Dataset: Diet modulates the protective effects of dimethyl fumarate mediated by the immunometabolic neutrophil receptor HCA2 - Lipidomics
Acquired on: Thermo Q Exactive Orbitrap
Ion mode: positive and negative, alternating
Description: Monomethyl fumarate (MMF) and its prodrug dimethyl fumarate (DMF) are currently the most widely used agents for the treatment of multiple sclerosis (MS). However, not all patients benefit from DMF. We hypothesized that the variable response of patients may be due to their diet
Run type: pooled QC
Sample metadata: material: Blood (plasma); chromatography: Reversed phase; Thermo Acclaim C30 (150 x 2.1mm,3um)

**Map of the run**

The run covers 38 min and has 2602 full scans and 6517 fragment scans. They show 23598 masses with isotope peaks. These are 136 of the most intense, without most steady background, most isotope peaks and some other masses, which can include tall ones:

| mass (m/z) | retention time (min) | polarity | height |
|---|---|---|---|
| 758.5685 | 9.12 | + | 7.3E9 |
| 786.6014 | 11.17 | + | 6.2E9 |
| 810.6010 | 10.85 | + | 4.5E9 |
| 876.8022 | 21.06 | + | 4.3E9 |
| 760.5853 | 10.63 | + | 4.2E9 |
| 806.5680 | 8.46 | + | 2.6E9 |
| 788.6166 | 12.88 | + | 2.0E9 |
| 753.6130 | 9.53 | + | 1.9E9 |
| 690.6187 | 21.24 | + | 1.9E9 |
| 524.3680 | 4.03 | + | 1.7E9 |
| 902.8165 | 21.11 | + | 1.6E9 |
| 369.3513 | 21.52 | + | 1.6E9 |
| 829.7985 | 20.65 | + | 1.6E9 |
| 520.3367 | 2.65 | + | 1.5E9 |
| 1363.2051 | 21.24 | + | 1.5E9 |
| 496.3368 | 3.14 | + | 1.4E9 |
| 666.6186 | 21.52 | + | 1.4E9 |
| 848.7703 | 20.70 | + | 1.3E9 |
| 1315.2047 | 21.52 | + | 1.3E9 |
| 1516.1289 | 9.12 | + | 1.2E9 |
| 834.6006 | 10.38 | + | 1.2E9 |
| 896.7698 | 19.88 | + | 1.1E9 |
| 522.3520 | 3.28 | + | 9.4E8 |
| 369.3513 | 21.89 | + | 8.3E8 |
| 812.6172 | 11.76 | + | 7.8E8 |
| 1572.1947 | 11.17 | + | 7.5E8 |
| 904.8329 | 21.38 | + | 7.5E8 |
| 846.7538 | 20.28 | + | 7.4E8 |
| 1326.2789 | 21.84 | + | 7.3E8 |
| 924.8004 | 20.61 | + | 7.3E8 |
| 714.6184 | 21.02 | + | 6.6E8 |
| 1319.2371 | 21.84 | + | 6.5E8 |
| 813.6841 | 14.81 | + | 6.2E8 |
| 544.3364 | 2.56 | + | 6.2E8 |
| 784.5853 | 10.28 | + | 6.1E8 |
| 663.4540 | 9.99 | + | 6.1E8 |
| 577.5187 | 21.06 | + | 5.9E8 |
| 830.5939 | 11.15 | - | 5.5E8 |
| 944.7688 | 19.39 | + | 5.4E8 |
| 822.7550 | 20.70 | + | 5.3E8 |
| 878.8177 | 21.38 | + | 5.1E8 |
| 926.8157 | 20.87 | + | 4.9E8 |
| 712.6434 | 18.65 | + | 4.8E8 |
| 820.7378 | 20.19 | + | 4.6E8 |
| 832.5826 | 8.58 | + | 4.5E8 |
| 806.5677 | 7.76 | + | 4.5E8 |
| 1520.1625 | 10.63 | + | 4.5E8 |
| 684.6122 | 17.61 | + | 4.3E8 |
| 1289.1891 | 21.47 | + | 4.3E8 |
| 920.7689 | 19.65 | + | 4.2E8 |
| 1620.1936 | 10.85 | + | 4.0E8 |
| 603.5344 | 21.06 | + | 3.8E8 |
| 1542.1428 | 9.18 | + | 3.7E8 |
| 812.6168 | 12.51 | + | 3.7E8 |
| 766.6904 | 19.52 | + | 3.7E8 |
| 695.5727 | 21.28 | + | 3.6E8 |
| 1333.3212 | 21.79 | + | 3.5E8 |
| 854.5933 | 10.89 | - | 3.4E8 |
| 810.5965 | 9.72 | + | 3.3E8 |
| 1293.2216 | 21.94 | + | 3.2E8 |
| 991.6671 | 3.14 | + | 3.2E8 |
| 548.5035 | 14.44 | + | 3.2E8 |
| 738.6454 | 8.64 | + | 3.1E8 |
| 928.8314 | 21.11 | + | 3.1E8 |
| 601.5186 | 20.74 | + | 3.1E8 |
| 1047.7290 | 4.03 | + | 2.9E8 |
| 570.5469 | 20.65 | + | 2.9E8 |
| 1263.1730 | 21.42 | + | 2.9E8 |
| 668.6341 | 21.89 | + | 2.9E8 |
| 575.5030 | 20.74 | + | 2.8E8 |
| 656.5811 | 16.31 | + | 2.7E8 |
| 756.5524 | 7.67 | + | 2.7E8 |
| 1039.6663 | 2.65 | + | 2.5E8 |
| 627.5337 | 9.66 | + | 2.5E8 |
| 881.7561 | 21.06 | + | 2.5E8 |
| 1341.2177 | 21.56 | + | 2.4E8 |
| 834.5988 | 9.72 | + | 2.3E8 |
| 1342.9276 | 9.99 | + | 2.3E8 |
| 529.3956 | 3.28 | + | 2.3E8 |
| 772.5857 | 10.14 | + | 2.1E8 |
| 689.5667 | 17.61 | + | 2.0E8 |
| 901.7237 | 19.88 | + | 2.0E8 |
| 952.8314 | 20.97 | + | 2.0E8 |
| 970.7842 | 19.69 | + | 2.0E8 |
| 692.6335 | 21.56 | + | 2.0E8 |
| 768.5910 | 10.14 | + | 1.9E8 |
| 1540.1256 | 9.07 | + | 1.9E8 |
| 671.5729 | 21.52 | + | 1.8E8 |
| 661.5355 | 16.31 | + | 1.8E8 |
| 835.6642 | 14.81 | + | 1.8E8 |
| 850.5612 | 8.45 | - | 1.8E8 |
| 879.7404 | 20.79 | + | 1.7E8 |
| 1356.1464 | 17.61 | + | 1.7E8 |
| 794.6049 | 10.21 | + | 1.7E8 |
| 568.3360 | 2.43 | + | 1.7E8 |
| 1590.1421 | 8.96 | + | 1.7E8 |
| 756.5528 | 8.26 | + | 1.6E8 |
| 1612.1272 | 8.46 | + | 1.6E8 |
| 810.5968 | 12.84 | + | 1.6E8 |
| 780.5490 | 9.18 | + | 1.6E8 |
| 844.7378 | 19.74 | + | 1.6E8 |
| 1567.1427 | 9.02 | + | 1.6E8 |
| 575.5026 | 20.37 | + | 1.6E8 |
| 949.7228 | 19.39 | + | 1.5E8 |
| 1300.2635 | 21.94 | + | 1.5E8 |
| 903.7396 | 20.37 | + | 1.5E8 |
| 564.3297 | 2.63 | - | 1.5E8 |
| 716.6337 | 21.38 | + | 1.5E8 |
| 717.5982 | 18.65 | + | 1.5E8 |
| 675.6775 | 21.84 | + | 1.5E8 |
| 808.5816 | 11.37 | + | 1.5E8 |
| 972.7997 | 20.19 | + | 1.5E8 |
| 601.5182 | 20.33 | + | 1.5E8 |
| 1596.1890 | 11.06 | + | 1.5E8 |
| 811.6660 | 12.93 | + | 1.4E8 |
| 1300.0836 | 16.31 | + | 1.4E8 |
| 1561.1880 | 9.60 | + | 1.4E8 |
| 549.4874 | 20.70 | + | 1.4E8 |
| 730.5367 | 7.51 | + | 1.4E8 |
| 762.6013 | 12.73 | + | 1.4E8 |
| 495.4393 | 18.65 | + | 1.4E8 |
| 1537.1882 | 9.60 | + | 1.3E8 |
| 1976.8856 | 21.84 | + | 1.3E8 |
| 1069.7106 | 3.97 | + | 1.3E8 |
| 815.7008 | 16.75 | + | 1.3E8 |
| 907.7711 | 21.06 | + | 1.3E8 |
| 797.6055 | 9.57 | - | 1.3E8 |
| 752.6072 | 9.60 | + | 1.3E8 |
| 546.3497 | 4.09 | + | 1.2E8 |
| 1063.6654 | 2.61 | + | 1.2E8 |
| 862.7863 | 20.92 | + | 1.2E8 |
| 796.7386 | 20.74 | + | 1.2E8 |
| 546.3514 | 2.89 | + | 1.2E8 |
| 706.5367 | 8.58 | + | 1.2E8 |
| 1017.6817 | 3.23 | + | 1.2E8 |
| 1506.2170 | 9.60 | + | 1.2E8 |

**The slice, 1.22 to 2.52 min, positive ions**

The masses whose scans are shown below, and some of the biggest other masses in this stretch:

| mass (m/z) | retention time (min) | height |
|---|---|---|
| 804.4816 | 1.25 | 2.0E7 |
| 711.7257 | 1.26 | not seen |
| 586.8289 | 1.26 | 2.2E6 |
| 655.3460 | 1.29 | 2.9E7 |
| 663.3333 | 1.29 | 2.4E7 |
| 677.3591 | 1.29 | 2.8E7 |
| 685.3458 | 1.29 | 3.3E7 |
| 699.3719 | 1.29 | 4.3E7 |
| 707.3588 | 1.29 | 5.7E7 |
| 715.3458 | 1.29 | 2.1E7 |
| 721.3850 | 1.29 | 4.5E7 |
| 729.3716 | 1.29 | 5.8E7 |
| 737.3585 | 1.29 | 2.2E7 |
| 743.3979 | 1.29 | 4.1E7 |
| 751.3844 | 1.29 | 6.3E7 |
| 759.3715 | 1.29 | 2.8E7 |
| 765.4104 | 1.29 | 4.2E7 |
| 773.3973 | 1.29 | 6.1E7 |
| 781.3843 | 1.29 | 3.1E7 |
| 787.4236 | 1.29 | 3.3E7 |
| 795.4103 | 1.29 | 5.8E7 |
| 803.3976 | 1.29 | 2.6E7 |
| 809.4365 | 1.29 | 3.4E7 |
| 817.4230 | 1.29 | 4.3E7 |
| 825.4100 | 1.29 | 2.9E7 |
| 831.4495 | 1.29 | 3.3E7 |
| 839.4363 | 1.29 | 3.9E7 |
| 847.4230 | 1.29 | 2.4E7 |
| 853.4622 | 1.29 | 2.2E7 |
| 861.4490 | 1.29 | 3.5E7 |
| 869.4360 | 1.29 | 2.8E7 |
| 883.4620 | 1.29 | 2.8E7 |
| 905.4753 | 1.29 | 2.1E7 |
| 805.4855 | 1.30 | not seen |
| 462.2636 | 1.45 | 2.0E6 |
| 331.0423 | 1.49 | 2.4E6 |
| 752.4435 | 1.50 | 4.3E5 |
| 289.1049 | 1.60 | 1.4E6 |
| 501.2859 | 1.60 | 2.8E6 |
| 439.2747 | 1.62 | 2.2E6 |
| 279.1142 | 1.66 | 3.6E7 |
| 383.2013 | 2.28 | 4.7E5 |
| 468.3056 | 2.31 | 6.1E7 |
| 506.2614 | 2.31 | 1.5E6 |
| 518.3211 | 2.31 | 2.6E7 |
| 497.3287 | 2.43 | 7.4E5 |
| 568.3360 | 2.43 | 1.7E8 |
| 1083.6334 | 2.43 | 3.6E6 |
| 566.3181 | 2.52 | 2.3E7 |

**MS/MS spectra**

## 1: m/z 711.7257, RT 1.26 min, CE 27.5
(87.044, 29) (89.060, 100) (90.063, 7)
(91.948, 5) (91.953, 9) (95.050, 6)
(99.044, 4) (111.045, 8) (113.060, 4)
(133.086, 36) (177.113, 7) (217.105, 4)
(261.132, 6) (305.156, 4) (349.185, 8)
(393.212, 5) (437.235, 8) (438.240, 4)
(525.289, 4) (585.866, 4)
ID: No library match. Formula: undetermined. Small ions: 89.060 C4H9O2+, 87.044 C4H7O2+.

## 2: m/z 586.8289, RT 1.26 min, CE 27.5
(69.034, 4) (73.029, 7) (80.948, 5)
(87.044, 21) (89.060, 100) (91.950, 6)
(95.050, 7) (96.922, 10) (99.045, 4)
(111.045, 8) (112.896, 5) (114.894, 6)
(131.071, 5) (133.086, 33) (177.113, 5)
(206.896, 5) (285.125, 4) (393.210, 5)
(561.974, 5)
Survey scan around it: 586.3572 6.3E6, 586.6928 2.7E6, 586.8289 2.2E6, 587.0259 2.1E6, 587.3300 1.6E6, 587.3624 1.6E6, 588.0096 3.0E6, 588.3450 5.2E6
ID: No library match. Formula: undetermined. Small ions: 89.060 C4H9O2+, 87.044 C4H7O2+, 73.029 C3H5O2+. The spectrum may be mixed.

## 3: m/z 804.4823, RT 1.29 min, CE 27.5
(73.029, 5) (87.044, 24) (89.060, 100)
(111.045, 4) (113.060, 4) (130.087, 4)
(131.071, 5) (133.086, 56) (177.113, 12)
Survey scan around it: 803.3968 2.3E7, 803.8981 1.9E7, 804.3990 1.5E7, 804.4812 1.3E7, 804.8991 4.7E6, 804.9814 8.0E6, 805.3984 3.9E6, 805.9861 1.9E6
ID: Reads as multiply charged ion. This ion alone may not settle the call. Estimated probability 0.90. The spectrum may be mixed.

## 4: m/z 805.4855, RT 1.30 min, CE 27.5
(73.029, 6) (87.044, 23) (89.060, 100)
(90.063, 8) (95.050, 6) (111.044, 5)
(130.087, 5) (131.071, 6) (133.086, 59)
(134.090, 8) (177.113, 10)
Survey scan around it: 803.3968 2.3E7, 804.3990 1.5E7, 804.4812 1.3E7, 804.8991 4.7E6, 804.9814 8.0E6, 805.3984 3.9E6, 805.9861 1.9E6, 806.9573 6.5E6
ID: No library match. Formula: undetermined. Small ions: 89.060 C4H9O2+, 87.044 C4H7O2+, 73.029 C3H5O2+.

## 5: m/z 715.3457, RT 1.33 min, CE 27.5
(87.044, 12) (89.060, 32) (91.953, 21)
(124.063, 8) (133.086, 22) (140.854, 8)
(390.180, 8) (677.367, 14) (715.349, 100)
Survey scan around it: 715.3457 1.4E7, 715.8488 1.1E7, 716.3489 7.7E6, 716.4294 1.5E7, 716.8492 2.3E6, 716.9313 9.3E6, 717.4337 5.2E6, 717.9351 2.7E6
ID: Reads as multiply charged ion. This ion alone may not settle the call. Estimated probability 0.90.

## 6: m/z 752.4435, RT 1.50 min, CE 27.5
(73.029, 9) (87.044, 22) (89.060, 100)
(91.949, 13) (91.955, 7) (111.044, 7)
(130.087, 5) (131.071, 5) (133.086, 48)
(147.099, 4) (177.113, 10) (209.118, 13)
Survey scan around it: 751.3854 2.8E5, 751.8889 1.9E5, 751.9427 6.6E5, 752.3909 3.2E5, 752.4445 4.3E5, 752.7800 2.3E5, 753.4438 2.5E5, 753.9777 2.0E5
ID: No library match. Formula candidates: C36H66NO15+ 0.41. Small ions: 89.060 C4H9O2+, 87.044 C4H7O2+, 73.029 C3H5O2+. The spectrum may be mixed.

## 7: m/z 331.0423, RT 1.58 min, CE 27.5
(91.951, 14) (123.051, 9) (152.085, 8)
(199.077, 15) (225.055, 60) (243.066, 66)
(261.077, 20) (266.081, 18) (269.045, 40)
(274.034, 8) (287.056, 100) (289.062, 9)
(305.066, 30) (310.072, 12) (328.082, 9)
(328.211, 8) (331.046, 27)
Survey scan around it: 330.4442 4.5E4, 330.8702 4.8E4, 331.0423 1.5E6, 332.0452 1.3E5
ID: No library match. Formula candidates: C10H12N4O7P+ 0.20; C16H11O8+ 0.16.

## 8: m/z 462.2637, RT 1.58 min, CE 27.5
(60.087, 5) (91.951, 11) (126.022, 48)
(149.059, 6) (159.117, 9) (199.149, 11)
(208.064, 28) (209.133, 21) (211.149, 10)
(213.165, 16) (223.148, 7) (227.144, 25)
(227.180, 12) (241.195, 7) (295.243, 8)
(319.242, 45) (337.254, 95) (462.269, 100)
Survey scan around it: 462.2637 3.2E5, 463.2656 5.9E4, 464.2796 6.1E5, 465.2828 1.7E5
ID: Fragments: 337.254 C24H33O+, 126.022 C2H8NO3S+. Tentative composition C26H40NO4S+. Estimated probability 0.64.

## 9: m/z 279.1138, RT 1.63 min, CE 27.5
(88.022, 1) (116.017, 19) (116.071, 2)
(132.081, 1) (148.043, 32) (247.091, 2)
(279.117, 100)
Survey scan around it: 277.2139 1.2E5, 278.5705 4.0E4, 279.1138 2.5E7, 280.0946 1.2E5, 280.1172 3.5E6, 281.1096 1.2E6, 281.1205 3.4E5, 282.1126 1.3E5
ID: Peaks explained: 247.091 C13H15N2OS+, 148.043 C5H10NO2S+, 132.081 C9H10N+, 116.071 C5H10NO2+, 116.017 C4H6NOS+, 88.022 C3H6NS+. Tentative composition C14H19N2O2S+. Estimated probability 0.74.

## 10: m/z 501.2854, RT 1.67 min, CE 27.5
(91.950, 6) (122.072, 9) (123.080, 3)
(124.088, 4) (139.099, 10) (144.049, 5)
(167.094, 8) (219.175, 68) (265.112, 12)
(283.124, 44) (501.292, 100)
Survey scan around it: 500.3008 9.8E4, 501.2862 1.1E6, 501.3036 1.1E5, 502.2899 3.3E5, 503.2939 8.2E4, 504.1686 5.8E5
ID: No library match. Formula candidates: C30H37N4O3+ 0.13.

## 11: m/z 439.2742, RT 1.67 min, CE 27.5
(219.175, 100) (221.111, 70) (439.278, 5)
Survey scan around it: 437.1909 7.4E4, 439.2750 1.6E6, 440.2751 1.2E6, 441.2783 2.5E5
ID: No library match. Formula: undetermined.

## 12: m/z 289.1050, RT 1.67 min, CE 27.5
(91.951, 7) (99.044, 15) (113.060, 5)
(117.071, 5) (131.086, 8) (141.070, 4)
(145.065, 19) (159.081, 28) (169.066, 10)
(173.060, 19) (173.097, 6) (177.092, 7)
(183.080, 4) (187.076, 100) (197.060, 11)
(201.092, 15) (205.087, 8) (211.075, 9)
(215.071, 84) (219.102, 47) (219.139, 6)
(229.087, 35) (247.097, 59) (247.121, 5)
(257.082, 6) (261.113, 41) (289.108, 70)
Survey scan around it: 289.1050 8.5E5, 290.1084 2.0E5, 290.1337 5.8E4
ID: Peaks explained: 261.113 C15H17O4+, 247.097 C14H15O4+, 229.087 C14H13O3+, 219.102 C13H15O3+, 215.071 C13H11O3+, 187.076 C12H11O2+. Tentative composition C16H17O5+. Estimated probability 0.78.

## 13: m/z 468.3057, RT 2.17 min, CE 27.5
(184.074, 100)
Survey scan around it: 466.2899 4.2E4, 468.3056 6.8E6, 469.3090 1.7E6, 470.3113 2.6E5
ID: lysophosphatidylcholine; LPC 14:0; C22H46NO7P; [M+H]+.

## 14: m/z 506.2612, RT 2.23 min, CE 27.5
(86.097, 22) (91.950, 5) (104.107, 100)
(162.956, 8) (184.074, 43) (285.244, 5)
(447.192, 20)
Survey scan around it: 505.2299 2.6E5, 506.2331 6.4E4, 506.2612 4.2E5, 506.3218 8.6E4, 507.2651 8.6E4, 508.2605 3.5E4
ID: Appears at about the same time as scan 13, and the two masses fit one molecule, C22H46NO7P, as [M+H]+ there and [M+K]+ here. Assigned product ions: 447.192 C19H37KO7P+, 104.107 C5H14NO+, 86.097 C5H12N+. A weak lead: LPC 14:0, C22H46NO7P, [M+K]+. Estimated probability 0.62.

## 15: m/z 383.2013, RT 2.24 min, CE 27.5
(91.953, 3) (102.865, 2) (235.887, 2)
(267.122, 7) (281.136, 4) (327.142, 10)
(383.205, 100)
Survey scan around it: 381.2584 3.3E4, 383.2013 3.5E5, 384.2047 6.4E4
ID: Peaks explained: 327.142 C14H24NaO7+, 281.136 C13H22NaO5+, 267.122 C12H20NaO5+. Likely Tributyl citrate, CCCCOC(=O)CC(O)(CC(=O)OCCCC)C(=O)OCCCC (C18H32O7, [M+Na]+). Estimated probability 0.84. Class: Carboxylic acids and derivatives.
Candidates for C18H32O7 [M+Na]+, with the chance of each: Tributyl citrate, CCCCOC(=O)CC(O)(CC(=O)OCCCC)C(=O)OCCCC (84%); tris(2-methylpropyl) 2-hydroxypropane-1,2,3-tricarboxylate, CC(C)COC(=O)CC(O)(CC(=O)OCC(C)C)C(=O)OCC(C)C (6%); other (10%)

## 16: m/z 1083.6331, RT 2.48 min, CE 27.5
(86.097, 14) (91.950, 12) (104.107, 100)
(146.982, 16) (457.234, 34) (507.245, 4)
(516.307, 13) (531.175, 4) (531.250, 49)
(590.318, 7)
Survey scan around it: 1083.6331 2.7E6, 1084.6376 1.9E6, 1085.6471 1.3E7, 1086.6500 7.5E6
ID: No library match. Formula: undetermined. Small ions: 104.107 C5H14NO+, 86.097 C5H12N+.

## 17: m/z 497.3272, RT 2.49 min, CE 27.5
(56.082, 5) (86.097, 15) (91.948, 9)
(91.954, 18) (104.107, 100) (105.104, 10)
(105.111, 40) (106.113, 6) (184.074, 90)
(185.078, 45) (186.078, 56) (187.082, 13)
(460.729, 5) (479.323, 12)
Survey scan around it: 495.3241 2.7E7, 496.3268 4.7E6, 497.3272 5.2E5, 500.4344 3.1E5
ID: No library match. Formula: undetermined. Small ions: 104.107 C5H14NO+, 86.097 C5H12N+.

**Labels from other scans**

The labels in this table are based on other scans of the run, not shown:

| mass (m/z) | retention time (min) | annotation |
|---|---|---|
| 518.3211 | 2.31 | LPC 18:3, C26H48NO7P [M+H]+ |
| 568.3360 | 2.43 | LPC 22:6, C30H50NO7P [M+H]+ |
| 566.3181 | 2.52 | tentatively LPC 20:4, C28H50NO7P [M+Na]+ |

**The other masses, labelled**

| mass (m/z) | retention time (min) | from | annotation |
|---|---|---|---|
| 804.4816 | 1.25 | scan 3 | probably a multiply charged ion, in a PEG-type series, so probably a contaminant |
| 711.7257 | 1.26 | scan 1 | unassigned |
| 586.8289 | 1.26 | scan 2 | unassigned |
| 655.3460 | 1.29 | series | probably a PEG-type polymer or detergent, one of a series 44.026 Da apart in neutral mass |
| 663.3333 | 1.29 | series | probably a PEG-type polymer or detergent, one of a series 44.026 Da apart in neutral mass |
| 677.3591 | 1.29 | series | probably a PEG-type polymer or detergent, one of a series 44.026 Da apart in neutral mass |
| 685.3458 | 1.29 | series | probably a PEG-type polymer or detergent, one of a series 44.026 Da apart in neutral mass |
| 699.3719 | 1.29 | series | probably a PEG-type polymer or detergent, one of a series 44.026 Da apart in neutral mass |
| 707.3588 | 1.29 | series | probably a PEG-type polymer or detergent, one of a series 44.026 Da apart in neutral mass |
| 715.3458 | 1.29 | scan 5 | probably a multiply charged ion, in a PEG-type series, so probably a contaminant |
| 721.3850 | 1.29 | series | probably a PEG-type polymer or detergent, one of a series 44.026 Da apart in neutral mass |
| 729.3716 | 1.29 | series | probably a PEG-type polymer or detergent, one of a series 44.026 Da apart in neutral mass |
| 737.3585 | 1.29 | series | probably a PEG-type polymer or detergent, one of a series 44.026 Da apart in neutral mass |
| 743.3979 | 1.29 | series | probably a PEG-type polymer or detergent, one of a series 44.026 Da apart in neutral mass |
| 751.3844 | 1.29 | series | probably a PEG-type polymer or detergent, one of a series 44.026 Da apart in neutral mass |
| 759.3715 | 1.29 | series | probably a PEG-type polymer or detergent, one of a series 44.026 Da apart in neutral mass |
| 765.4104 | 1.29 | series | probably a PEG-type polymer or detergent, one of a series 44.026 Da apart in neutral mass |
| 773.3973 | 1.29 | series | probably a PEG-type polymer or detergent, one of a series 44.026 Da apart in neutral mass |
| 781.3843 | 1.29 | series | probably a PEG-type polymer or detergent, one of a series 44.026 Da apart in neutral mass |
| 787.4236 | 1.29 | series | probably a PEG-type polymer or detergent, one of a series 44.026 Da apart in neutral mass |
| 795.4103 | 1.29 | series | probably a PEG-type polymer or detergent, one of a series 44.026 Da apart in neutral mass |
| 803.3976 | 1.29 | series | probably a PEG-type polymer or detergent, one of a series 44.026 Da apart in neutral mass |
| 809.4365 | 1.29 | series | probably a PEG-type polymer or detergent, one of a series 44.026 Da apart in neutral mass |
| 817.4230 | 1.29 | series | probably a PEG-type polymer or detergent, one of a series 44.026 Da apart in neutral mass |
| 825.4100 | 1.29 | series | probably a PEG-type polymer or detergent, one of a series 44.026 Da apart in neutral mass |
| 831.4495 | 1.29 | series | probably a PEG-type polymer or detergent, one of a series 44.026 Da apart in neutral mass |
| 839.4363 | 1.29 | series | probably a PEG-type polymer or detergent, one of a series 44.026 Da apart in neutral mass |
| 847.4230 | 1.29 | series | probably a PEG-type polymer or detergent, one of a series 44.026 Da apart in neutral mass |
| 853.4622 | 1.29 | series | probably a PEG-type polymer or detergent, one of a series 44.026 Da apart in neutral mass |
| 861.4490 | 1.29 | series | probably a PEG-type polymer or detergent, one of a series 44.026 Da apart in neutral mass |
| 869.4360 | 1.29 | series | probably a PEG-type polymer or detergent, one of a series 44.026 Da apart in neutral mass |
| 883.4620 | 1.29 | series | probably a PEG-type polymer or detergent, one of a series 44.026 Da apart in neutral mass |
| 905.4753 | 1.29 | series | probably a PEG-type polymer or detergent, one of a series 44.026 Da apart in neutral mass |
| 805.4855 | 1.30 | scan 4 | unassigned |
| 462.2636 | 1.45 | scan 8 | tentatively C26H40NO4S+ |
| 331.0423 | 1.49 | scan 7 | unassigned |
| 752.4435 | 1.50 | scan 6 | unassigned |
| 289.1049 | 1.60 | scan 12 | tentatively C16H17O5+ |
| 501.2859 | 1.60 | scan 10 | unassigned |
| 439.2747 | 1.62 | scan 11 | unassigned |
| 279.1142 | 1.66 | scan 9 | tentatively C14H19N2O2S+ |
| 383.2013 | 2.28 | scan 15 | likely Tributyl citrate, C18H32O7 [M+Na]+, usually a lab contaminant |
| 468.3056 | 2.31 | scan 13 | LPC 14:0, C22H46NO7P [M+H]+ |
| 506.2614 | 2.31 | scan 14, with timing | probably [M+K]+ of the molecule that gives 468.3056 (LPC 14:0) |
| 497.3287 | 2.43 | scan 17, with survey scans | probably an isotope peak of 494.3209 |
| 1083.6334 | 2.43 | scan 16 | unassigned |

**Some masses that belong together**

- At 2.31 min, 2 masses probably come from one molecule, LPC 14:0 (C22H46NO7P): 468.3056 [M+H]+ and 506.2614 [M+K]+.